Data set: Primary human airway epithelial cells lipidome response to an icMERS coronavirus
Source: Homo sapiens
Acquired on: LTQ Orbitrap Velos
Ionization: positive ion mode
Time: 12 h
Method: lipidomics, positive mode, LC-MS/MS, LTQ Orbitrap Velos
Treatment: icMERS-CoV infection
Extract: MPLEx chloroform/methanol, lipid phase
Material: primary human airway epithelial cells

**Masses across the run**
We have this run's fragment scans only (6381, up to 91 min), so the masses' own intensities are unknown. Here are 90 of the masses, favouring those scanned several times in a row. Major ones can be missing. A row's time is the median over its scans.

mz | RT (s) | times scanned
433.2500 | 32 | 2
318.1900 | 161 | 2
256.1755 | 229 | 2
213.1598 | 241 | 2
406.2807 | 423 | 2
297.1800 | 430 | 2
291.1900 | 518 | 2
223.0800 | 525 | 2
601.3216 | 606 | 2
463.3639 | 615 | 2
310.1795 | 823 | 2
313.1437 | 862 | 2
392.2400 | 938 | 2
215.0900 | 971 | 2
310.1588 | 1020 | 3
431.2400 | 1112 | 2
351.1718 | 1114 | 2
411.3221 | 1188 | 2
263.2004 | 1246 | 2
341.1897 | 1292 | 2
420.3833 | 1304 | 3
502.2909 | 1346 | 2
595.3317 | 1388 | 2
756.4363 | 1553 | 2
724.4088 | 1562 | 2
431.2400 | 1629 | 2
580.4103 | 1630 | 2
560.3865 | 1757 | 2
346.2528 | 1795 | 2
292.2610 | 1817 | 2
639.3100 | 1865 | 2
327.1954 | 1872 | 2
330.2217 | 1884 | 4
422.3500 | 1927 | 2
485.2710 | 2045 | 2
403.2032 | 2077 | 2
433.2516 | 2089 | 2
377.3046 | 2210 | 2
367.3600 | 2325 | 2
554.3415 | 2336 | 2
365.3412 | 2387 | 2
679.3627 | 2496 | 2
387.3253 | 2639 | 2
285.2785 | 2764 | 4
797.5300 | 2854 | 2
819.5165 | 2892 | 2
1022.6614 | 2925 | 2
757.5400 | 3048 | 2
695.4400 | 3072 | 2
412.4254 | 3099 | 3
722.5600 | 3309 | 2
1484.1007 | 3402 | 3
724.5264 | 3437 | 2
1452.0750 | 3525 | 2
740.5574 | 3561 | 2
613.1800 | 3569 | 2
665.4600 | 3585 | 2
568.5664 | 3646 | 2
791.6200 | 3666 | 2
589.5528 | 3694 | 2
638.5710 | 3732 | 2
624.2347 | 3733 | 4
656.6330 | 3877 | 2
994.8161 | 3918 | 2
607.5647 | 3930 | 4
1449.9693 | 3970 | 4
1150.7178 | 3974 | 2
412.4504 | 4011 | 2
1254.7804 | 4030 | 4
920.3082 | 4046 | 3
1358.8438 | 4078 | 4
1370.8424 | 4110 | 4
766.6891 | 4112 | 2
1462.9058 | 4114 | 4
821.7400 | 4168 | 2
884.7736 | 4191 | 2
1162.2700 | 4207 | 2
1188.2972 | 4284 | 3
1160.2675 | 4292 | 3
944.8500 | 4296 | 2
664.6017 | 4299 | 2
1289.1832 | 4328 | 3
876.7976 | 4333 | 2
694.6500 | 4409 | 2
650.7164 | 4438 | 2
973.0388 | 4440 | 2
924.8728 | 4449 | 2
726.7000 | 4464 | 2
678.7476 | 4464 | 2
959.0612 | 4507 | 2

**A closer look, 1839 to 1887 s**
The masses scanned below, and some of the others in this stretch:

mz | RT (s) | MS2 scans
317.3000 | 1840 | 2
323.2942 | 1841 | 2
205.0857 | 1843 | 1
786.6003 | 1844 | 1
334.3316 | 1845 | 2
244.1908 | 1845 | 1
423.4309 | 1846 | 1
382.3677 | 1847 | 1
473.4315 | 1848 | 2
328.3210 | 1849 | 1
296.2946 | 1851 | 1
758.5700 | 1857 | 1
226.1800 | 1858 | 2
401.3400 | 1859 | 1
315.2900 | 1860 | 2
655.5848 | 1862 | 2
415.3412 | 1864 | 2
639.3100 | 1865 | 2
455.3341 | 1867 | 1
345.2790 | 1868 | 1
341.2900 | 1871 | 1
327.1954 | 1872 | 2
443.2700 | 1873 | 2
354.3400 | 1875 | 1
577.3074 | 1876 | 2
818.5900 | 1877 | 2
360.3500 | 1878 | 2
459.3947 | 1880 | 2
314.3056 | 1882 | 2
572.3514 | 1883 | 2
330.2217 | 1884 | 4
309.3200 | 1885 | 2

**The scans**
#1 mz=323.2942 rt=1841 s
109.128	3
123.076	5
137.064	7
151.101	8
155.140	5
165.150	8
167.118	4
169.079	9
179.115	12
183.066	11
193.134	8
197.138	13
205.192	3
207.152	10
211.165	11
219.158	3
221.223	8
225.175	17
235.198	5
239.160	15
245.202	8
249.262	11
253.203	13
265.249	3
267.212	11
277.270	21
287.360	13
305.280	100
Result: The ion is C21H39O2+. This scan alone may not settle the call. Some main peaks are unassigned, so the spectrum may be mixed.

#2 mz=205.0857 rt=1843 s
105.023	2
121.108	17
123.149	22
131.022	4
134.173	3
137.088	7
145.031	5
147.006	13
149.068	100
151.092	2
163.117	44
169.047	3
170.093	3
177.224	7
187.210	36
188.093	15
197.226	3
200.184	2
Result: Tentative composition C12H13O3+. This scan alone may not settle the call. Some main peaks are unassigned, so the spectrum may be mixed.

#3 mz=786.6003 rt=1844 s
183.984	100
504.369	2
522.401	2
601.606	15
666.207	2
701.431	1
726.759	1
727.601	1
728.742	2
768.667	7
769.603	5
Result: Tentative composition C44H85NO8P+. This scan alone may not settle the call. Some main peaks are unassigned, so the spectrum may be mixed.

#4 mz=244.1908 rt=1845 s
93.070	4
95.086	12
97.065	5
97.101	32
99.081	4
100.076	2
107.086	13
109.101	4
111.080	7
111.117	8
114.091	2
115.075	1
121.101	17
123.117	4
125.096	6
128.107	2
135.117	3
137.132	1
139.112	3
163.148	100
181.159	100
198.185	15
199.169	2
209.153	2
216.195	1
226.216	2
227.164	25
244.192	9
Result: The ion is C13H26NO3+. (p = 1.00).
Peak formulas, by exact mass:
m/z 93.070 C7H9+
m/z 95.086 C7H11+
m/z 97.065 C6H9O+
m/z 97.101 C7H13+
m/z 107.086 C8H11+
m/z 109.101 C8H13+
m/z 111.080 C7H11O+
m/z 111.117 C8H15+
m/z 121.101 C9H13+
m/z 123.117 C9H15+
m/z 125.096 C8H13O+
m/z 163.148 C12H19+
m/z 181.159 C12H21O+
m/z 198.185 C12H24NO+
m/z 227.164 C13H23O3+
m/z 244.192 C13H26NO3+ precursor

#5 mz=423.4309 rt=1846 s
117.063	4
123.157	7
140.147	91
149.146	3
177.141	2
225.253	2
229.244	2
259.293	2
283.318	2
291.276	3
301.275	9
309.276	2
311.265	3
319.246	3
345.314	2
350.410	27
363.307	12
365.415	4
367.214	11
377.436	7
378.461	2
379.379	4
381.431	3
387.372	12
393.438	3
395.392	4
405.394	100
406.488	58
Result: Tentative composition C27H55N2O+. This scan alone may not settle the call.

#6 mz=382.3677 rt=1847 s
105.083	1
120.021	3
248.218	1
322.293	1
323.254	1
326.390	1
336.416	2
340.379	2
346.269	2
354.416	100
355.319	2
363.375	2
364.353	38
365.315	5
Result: Tentative composition C24H48NO2+. This scan alone may not settle the call. Some main peaks are unassigned, so the spectrum may be mixed.

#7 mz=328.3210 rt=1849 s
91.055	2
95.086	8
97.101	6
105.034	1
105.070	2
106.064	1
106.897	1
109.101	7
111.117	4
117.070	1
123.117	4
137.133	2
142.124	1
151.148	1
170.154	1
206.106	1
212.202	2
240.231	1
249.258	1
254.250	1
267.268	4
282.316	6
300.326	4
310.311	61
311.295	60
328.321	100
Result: [M+H]+ of C20H41NO2; a weak lead is NAE 18:0, CCCCCCCCCCCCCCCCCC(=O)NCCO or something close to it. (p = 0.69).
Peak formulas, by exact mass:
m/z 95.086 C7H11+
m/z 97.101 C7H13+
m/z 109.101 C8H13+
m/z 111.117 C8H15+
m/z 123.117 C9H15+
m/z 267.268 C18H35O+
m/z 282.316 C19H40N+
m/z 300.326 C19H42NO+
m/z 310.311 C20H40NO+
m/z 311.295 C20H39O2+
m/z 328.321 C20H42NO2+ precursor

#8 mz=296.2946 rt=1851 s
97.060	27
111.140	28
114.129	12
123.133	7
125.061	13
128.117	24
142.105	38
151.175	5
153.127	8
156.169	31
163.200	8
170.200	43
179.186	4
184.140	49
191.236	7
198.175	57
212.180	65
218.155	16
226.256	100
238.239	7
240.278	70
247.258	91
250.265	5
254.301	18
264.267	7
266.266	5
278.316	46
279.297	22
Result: Tentative composition C19H38NO+. This scan alone may not settle the call. Some main peaks are unassigned, so the spectrum may be mixed.

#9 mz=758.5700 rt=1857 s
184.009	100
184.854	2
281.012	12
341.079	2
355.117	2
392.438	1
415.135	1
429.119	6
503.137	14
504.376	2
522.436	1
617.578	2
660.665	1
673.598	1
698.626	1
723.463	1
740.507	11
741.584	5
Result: Tentative composition C42H81NO8P+.

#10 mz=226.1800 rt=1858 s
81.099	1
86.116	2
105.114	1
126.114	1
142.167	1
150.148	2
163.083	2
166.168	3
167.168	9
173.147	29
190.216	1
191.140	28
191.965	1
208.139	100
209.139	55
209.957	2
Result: The ion is C13H24NO2+. This scan alone may not settle the call. Some main peaks are unassigned, so the spectrum may be mixed.

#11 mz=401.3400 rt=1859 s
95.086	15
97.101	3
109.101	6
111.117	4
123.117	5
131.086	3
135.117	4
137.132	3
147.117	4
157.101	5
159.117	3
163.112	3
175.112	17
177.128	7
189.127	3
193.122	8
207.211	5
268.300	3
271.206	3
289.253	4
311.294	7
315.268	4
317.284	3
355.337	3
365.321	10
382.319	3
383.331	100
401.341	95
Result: The ion is C27H45O2+. (p = 1.00). Likely class: Steroids and steroid derivatives.
Peak formulas, by exact mass:
m/z 95.086 C7H11+
m/z 109.101 C8H13+
m/z 123.117 C9H15+
m/z 147.117 C11H15+
m/z 157.101 C12H13+
m/z 175.112 C12H15O+
m/z 177.128 C12H17O+
m/z 193.122 C12H17O2+
m/z 207.211 C15H27+
m/z 311.294 C20H39O2+
m/z 365.321 C27H41+
m/z 383.331 C27H43O+
m/z 401.341 C27H45O2+ precursor

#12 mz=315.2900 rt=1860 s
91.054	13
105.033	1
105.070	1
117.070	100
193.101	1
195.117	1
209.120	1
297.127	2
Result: Small ions: 91.054 C7H7+. Candidate ion formulas, none certain: C19H39O3+ 0.50.

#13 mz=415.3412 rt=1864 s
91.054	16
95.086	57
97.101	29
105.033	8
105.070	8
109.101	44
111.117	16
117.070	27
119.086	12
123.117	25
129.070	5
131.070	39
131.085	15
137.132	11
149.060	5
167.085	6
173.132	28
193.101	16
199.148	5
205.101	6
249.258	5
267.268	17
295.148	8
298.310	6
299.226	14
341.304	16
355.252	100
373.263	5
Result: Small ions: 173.132 C13H17+, 137.132 C10H17+, 131.085 C10H11+, 129.070 C10H9+, 123.117 C9H15+, 119.086 C9H11+, 117.070 C9H9+, 111.117 C8H15+, 109.101 C8H13+, 105.070 C8H9+, 97.101 C7H13+, 95.086 C7H11+, 91.054 C7H7+. Possible markers: 91.054 (benzyl or tropylium).

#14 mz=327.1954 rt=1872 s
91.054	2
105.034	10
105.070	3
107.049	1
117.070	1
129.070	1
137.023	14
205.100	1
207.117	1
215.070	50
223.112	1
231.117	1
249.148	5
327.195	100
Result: The ion is C21H27O3+. (p = 1.00).
Peak formulas, by exact mass:
m/z 91.054 C7H7+
m/z 105.034 C7H5O+
m/z 105.070 C8H9+
m/z 137.023 C7H5O3+
m/z 215.070 C13H11O3+
m/z 249.148 C15H21O3+
m/z 327.195 C21H27O3+ precursor

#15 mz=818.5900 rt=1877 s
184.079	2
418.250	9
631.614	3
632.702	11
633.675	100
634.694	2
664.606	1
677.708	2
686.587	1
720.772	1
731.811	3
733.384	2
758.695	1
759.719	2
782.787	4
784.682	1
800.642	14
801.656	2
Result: Tentative composition C44H85NO10P+. This scan alone may not settle the call. Some main peaks are unassigned, so the spectrum may be mixed.

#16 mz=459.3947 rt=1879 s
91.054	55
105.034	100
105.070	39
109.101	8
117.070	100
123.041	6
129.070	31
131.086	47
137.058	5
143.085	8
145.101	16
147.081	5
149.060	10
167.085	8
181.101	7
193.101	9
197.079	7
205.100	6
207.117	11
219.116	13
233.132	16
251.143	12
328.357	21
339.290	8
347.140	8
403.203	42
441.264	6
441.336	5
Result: Small ions: 145.101 C11H13+, 143.085 C11H11+, 131.086 C10H11+, 129.070 C10H9+, 117.070 C9H9+, 109.101 C8H13+, 105.070 C8H9+, 91.054 C7H7+. Possible markers: 91.054 (benzyl or tropylium). Candidate ion formulas, none certain: C29H51N2O2+ 0.37.

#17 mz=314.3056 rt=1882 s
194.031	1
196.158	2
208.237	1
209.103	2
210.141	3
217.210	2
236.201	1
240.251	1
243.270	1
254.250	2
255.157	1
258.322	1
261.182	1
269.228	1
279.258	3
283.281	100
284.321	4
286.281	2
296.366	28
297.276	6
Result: Tentative composition C19H40NO2+. Some main peaks are unassigned, so the spectrum may be mixed.

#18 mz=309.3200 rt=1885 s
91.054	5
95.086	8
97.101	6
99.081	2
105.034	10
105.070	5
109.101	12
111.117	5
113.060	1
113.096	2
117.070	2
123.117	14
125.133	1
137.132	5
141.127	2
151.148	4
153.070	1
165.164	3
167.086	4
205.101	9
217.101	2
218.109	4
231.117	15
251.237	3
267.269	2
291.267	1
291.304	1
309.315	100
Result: Small ions: 109.101 C8H13+, 105.070 C8H9+, 99.081 C6H11O+, 97.101 C7H13+, 95.086 C7H11+, 91.054 C7H7+. Possible markers: 91.054 (benzyl or tropylium).

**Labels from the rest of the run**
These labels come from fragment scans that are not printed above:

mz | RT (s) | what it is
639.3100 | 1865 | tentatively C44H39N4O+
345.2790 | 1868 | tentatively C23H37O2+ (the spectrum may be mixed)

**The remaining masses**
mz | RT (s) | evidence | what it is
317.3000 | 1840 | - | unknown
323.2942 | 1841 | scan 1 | probably C21H39O2+ (the spectrum may be mixed)
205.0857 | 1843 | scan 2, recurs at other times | tentatively C12H13O3+ (the spectrum may be mixed) (perhaps background, or a peak's tail)
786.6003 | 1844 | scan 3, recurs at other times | tentatively C44H85NO8P+ (the spectrum may be mixed) (perhaps background, or a peak's tail)
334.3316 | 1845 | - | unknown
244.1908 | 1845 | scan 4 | C13H26NO3+
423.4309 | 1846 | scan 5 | tentatively C27H55N2O+
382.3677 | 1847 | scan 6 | tentatively C24H48NO2+ (the spectrum may be mixed)
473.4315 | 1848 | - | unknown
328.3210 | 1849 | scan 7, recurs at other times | tentatively NAE 18:0 or an isomer, C20H41NO2 [M+H]+ (perhaps background, or a peak's tail)
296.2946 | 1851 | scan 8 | tentatively C19H38NO+ (the spectrum may be mixed)
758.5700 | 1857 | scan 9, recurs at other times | tentatively C42H81NO8P+ (perhaps background, or a peak's tail)
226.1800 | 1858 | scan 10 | probably C13H24NO2+ (the spectrum may be mixed)
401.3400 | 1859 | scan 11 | C27H45O2+
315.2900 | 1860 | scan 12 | unknown
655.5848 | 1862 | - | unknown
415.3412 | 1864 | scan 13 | unknown
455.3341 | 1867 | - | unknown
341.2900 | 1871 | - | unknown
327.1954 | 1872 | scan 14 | C21H27O3+
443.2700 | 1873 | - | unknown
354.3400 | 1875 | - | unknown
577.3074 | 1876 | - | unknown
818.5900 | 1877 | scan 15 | tentatively C44H85NO10P+ (the spectrum may be mixed)
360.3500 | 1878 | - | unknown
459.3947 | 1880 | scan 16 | unknown
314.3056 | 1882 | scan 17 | tentatively C19H40NO2+ (the spectrum may be mixed)
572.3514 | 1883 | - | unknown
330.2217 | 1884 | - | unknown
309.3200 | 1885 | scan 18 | unknown